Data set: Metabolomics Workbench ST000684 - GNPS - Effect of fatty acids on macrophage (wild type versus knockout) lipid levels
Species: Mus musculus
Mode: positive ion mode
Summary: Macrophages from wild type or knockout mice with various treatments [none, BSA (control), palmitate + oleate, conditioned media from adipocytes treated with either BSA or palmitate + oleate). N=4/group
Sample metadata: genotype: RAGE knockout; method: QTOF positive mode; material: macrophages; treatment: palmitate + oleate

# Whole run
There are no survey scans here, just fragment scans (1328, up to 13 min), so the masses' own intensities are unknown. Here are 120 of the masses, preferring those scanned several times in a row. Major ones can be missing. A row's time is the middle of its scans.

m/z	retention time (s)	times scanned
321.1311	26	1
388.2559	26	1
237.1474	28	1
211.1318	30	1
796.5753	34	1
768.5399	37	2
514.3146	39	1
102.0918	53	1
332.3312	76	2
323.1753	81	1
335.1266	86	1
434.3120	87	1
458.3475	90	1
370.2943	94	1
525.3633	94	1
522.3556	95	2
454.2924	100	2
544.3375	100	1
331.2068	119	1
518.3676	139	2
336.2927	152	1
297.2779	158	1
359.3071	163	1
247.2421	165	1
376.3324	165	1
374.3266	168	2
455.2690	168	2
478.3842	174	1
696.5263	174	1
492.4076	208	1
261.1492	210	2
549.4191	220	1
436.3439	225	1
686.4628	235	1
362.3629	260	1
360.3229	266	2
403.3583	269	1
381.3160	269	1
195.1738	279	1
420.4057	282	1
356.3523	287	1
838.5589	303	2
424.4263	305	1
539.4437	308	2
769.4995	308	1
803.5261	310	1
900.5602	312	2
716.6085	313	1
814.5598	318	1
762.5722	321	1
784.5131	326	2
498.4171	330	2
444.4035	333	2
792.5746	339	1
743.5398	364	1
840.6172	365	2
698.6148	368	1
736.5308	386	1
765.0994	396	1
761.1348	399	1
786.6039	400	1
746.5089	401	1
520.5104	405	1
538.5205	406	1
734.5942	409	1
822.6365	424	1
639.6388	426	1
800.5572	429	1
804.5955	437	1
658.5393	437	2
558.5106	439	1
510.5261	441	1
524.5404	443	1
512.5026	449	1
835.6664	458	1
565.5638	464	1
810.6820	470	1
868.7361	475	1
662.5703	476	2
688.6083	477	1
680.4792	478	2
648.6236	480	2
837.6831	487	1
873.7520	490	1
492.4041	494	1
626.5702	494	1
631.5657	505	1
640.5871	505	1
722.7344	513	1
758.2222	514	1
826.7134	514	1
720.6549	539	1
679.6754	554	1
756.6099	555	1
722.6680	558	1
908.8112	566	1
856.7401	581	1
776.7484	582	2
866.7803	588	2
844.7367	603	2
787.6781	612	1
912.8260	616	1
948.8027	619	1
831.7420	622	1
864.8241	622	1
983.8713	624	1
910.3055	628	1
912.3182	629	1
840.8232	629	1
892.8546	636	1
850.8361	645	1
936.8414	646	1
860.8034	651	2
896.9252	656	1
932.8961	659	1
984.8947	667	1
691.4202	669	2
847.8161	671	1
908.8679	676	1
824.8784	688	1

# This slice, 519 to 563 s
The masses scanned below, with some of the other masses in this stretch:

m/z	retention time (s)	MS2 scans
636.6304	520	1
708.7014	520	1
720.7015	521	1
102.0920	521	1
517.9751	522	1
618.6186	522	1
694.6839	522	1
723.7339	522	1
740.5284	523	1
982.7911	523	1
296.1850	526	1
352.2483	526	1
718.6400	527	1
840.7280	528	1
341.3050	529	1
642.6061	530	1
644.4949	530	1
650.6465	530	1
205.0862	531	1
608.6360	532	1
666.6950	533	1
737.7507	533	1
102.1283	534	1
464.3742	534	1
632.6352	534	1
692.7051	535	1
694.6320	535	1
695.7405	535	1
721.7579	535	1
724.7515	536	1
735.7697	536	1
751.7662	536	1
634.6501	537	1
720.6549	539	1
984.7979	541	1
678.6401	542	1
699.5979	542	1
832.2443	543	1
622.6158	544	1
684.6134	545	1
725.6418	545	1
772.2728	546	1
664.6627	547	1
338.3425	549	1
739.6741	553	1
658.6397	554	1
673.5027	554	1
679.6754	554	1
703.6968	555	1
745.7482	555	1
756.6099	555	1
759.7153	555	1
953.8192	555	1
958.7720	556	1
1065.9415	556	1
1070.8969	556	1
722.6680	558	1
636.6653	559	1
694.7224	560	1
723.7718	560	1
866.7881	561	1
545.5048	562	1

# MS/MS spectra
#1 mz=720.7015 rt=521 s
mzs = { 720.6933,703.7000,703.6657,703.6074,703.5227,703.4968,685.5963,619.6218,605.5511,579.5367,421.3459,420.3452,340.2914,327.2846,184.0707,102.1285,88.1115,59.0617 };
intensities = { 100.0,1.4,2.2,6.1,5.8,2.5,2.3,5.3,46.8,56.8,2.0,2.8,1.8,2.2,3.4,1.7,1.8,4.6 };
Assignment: Formula candidates: C50H90NO+, score 0.60.

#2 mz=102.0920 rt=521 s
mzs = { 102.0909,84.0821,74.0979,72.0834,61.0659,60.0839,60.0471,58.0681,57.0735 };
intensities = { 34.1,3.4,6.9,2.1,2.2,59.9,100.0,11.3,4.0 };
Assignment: Ion formula probably C5H12NO+.

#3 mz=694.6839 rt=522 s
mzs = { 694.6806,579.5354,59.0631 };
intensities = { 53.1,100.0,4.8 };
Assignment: Reads as inorganic or metal-containing ion.

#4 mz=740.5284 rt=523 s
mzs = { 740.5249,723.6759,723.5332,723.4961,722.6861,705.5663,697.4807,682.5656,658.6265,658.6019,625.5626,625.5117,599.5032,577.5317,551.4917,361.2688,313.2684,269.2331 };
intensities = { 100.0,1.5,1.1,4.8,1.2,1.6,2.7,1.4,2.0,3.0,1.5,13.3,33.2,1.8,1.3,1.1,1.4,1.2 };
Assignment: Ion formula probably C41H75NO8P+. Class: Glycerophospholipids. This scan alone may not settle the call.
Annotated peaks:
- 740.5249 C41H75NO8P+ precursor
- 723.4961 C41H72O8P+ (loss of NH3)
- 697.4807 C39H70O8P+ (loss of C2H5N)
- 599.5032 C39H67O4+

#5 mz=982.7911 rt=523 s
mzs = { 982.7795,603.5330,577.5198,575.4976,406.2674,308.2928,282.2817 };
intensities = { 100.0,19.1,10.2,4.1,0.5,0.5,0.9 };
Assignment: Ion formula probably C57H109NO9P+.
Annotated peaks:
- 982.7795 C57H109NO9P+ precursor
- 603.5330 C39H71O4+
- 577.5198 C37H69O4+

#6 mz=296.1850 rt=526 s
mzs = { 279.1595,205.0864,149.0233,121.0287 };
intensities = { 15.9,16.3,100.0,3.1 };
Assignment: [M+NH4]+ of C16H22O4; probably Dibutyl phthalate, CCCCOC(=O)c1ccccc1C(=O)OCCCC or a near isomer. Class: Benzene and substituted derivatives.
Candidates for C16H22O4 [M+NH4]+, with the chance of each:
- Dibutyl phthalate, CCCCOC(=O)c1ccccc1C(=O)OCCCC (45%)
- Diisobutyl phthalate, CC(C)COC(=O)c1ccccc1C(=O)OCC(C)C (3%)
- something else (52%)
Annotated peaks:
- 279.1595 C16H23O4+ (loss of NH3)
- 149.0233 C8H5O3+

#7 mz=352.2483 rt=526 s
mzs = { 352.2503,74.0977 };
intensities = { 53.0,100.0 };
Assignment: Composition C20H34NO4+; not identified further. This scan alone may not settle the call.

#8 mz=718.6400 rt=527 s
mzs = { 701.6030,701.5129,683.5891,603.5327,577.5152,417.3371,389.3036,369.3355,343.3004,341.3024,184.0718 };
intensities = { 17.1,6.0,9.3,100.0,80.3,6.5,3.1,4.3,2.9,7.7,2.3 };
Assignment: C45H84NO5+; most likely C45H80O5 as [M+NH4]+. No structure assigned. Class: Glycerolipids.
Annotated peaks:
- 701.6030 C45H81O5+ (loss of NH3)
- 603.5327 C39H71O4+
- 577.5152 C37H69O4+
- 417.3371 C27H45O3+
- 369.3355 C23H45O3+

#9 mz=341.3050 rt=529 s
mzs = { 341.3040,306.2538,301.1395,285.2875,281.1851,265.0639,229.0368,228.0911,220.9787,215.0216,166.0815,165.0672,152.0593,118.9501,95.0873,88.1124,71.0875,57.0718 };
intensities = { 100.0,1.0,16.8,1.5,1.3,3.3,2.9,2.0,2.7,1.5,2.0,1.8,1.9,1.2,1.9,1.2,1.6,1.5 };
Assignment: Ion formula probably C21H41O3+.

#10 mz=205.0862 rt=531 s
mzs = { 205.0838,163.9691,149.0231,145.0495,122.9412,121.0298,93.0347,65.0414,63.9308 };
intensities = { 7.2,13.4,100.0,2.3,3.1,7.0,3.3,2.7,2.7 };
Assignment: [M+H-H2O]+ of C12H14O4; probably Monobutyl phthalate, CCCCOC(=O)c1ccccc1C(=O)O or a near isomer. Class: Benzene and substituted derivatives.
Candidates for C12H14O4 [M+H-H2O]+, with the chance of each:
- Monobutyl phthalate, CCCCOC(=O)c1ccccc1C(=O)O (39%)
- something else (61%)
Annotated peaks:
- 205.0838 C12H13O3+ precursor
- 149.0231 C8H5O3+ (loss of C4H8)

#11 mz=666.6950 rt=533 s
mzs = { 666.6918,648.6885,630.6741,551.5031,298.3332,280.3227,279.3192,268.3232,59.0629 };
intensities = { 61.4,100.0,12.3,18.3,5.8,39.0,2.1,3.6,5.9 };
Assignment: Reads as inorganic or metal-containing ion. This scan alone may not settle the call.

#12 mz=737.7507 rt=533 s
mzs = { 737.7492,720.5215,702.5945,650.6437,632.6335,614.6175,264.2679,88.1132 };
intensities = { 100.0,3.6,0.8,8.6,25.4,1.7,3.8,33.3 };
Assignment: Formula candidates: C47H97N2O3+, score 0.33. Low-mass fragments fit 88.1132 C5H14N+.

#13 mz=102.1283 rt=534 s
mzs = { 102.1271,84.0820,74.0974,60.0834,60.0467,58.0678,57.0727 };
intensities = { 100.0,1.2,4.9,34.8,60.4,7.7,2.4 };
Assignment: Ion formula probably C6H16N+.

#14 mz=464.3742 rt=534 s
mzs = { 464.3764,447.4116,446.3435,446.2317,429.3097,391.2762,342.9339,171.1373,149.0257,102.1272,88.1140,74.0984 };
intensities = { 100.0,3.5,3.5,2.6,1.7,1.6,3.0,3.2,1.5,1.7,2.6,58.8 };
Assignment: Ion formula probably C28H50NO4+. This scan alone may not settle the call.

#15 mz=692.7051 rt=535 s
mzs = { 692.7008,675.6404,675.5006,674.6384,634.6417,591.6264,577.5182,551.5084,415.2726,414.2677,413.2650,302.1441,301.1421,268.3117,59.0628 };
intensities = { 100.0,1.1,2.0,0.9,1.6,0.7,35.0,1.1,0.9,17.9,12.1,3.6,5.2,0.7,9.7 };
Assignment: Ion formula probably C44H90N3O2+. Another ion of the same compound would help confirm this.

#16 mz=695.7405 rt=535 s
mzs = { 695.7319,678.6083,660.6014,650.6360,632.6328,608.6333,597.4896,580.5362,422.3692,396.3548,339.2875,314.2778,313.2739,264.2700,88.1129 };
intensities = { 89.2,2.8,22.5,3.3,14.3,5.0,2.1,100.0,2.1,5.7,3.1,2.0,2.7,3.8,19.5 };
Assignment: Reads as inorganic or metal-containing ion.

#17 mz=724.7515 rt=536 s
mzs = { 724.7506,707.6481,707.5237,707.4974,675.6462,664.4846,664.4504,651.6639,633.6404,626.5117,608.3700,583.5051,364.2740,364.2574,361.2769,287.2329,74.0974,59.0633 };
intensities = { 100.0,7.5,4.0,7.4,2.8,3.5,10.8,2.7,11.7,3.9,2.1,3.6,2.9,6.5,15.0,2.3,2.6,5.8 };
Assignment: Low-mass fragments fit 74.0974 C4H12N+.

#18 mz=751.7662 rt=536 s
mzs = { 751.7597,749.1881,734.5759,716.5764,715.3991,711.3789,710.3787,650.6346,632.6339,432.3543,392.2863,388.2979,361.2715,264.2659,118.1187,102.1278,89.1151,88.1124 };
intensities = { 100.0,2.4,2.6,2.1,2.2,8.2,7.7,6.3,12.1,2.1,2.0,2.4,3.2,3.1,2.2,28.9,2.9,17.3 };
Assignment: Formula candidates: C48H99N2O3+, score 0.19. Low-mass fragments fit 102.1278 C6H16N+, 88.1124 C5H14N+.

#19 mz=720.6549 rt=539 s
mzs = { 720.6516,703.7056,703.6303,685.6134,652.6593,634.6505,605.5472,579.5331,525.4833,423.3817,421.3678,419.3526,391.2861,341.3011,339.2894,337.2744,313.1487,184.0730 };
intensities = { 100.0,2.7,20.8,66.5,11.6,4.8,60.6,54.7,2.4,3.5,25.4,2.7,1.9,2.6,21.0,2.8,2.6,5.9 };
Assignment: Ion formula probably C45H86NO5+.
Annotated peaks:
- 720.6516 C45H86NO5+ precursor
- 685.6134 C45H81O4+ (loss of H2O + NH3)
- 634.6505 C42H84NO2+ (loss of C3H2O3)
- 605.5472 C39H73O4+
- 579.5331 C37H71O4+
- 423.3817 C27H51O3+
- 421.3678 C27H49O3+
- 419.3526 C27H47O3+
- 339.2894 C21H39O3+
- 337.2744 C21H37O3+

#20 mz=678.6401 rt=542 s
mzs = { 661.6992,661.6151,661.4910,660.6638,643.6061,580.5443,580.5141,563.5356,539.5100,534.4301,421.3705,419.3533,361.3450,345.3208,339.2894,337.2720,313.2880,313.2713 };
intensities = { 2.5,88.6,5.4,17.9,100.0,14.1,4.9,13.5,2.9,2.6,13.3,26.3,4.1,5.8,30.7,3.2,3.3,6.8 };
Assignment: Formula candidates: C43H84NO4+, score 0.91. The first would be C43H80O4 as [M+NH4]+. Under C43H84NO4+: peaks explained: 661.6151 C43H81O4+, 643.6061 C43H79O3+, 580.5443 C40H70NO+, 421.3705 C27H49O3+, 361.3450 C25H45O+, 339.2894 C21H39O3+. Losses from the precursor: NH3 to 661.6151.

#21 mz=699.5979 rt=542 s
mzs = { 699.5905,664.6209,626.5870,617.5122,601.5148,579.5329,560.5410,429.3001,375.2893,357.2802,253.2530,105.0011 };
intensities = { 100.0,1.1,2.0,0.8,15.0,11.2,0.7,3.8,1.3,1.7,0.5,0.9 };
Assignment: Reads as inorganic or metal-containing ion.

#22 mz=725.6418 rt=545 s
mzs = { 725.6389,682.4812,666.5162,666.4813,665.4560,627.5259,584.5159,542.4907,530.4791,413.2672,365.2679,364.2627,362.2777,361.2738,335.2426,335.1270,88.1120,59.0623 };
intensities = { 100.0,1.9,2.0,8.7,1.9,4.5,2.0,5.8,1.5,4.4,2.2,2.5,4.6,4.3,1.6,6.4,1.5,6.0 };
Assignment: Composition C43H85N2O6+; not identified further. Another ion of the same compound would help confirm this.

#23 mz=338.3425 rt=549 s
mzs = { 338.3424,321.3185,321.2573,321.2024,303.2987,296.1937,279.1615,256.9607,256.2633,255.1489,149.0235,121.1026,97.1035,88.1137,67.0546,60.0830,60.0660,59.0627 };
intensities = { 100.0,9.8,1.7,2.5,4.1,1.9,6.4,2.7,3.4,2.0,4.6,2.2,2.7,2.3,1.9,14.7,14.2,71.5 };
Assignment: Ion formula probably C22H44NO+. This spectrum alone may not be enough to confirm it.

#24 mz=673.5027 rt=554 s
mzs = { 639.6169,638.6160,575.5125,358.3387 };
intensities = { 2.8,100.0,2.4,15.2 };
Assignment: Reads as inorganic or metal-containing ion. This scan alone may not settle the call.

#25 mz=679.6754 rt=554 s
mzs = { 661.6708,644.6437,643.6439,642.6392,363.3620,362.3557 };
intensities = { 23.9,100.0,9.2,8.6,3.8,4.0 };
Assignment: Reads as inorganic or metal-containing ion. This scan alone may not settle the call.

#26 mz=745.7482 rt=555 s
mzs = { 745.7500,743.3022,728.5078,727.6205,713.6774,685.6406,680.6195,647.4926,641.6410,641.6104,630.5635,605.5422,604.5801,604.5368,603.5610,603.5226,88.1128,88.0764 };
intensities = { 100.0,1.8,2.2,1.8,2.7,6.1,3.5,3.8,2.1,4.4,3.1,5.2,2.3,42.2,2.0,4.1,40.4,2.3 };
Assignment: Low-mass fragments fit 88.1128 C5H14N+, 88.0764 C4H10NO+.

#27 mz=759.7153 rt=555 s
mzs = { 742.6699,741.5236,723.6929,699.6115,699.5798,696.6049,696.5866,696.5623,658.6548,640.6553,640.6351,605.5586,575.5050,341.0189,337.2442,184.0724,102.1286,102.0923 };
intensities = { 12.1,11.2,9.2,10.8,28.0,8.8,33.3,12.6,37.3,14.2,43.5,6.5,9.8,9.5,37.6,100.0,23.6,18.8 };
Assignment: Low-mass fragments fit 102.1286 C6H16N+, 102.0923 C5H12NO+.

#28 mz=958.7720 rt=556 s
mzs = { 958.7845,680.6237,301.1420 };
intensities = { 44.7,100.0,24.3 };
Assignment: Ion formula probably C56H105NNaO9+. Another ion of the same compound would help confirm this.

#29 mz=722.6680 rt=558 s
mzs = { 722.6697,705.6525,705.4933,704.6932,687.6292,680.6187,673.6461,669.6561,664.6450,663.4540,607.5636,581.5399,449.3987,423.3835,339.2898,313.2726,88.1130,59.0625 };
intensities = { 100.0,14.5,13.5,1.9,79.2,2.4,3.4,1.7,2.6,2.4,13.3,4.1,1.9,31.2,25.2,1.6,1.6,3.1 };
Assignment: diacylglycerol; DG 18:1_24:1; C45H84O5; [M+NH4]+. Chain lengths come from the fragments; sn-positions and double-bond positions are open.
Annotated peaks:
- 722.6697 C45H88NO5+ precursor
- 687.6292 C45H83O4+ (loss of H2O + NH3)
- 607.5636 C39H75O4+
- 423.3835 C27H51O3+
- 339.2898 C21H39O3+

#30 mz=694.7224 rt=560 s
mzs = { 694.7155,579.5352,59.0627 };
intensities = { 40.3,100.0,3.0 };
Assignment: Reads as inorganic or metal-containing ion.

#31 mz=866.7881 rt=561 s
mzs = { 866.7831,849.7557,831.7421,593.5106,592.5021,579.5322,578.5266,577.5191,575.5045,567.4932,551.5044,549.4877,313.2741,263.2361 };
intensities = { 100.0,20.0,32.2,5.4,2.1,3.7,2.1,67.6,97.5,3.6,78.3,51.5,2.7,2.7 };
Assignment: Composition C53H104NO7+; not identified further. Class: Glycerolipids.
Annotated peaks:
- 866.7831 C53H104NO7+ precursor
- 849.7557 C53H101O7+ (loss of NH3)
- 831.7421 C53H99O6+ (loss of H2O + NH3)
- 593.5106 C37H69O5+
- 577.5191 C37H69O4+
- 551.5044 C35H67O4+
- 549.4877 C35H65O4+

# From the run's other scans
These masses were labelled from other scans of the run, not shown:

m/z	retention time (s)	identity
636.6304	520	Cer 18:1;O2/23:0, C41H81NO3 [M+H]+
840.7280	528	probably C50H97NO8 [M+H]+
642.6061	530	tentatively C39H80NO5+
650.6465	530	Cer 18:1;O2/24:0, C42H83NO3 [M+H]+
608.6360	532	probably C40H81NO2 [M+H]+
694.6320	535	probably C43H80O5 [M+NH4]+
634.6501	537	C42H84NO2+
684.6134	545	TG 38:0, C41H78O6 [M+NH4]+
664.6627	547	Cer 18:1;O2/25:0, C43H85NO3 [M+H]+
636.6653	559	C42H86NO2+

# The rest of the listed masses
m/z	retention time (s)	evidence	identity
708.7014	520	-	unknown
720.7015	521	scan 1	unknown
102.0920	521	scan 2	tentatively C5H12NO+
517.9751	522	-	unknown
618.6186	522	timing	probably [M+H-H2O]+ of the molecule that gives 636.6304 (Cer 18:1;O2/23:0)
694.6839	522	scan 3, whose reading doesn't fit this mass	unknown
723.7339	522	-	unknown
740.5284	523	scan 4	tentatively C41H75NO8P+
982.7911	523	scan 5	tentatively C57H109NO9P+
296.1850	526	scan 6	likely Dibutyl phthalate or an isomer, C16H22O4 [M+NH4]+, usually a lab contaminant
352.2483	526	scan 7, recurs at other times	probably C20H34NO4+ (perhaps background, or a peak's tail)
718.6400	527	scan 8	probably C45H80O5 [M+NH4]+
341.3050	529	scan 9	tentatively C21H41O3+
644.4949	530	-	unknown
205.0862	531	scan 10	likely Monobutyl phthalate or an isomer, C12H14O4 [M+H-H2O]+, usually a lab contaminant
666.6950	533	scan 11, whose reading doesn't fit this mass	unknown
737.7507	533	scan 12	unknown
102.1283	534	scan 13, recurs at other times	tentatively C6H16N+ (perhaps background, or a peak's tail)
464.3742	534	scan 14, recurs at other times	tentatively C28H50NO4+ (perhaps background, or a peak's tail)
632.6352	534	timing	probably [M+H-H2O]+ of the molecule that gives 650.6465 (Cer 18:1;O2/24:0)
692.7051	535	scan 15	tentatively C44H90N3O2+
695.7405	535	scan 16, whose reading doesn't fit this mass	unknown
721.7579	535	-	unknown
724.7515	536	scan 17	unknown
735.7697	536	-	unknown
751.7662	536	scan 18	unknown
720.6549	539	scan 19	tentatively C45H86NO5+
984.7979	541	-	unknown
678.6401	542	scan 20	unknown
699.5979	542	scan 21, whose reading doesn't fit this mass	unknown
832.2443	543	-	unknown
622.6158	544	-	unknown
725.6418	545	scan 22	probably C43H85N2O6+
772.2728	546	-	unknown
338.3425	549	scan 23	tentatively C22H44NO+
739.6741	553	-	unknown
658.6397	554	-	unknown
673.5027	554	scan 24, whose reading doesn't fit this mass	unknown
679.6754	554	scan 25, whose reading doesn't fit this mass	unknown
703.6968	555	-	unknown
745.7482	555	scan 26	unknown
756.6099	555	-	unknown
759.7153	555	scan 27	unknown
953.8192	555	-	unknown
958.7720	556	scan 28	tentatively C56H105NNaO9+
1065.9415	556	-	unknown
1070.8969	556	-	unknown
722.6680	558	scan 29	DG 18:1_24:1, C45H84O5 [M+NH4]+
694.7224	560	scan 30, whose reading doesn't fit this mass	unknown
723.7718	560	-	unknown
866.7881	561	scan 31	C53H104NO7+
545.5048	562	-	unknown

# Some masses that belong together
- At 520 s, 2 masses probably come from one molecule, Cer 18:1;O2/23:0 (C41H81NO3): 636.6304 [M+H]+ and 618.6186 [M+H-H2O]+.
- At 530 s, 2 masses probably come from one molecule, Cer 18:1;O2/24:0 (C42H83NO3): 650.6465 [M+H]+ and 632.6352 [M+H-H2O]+.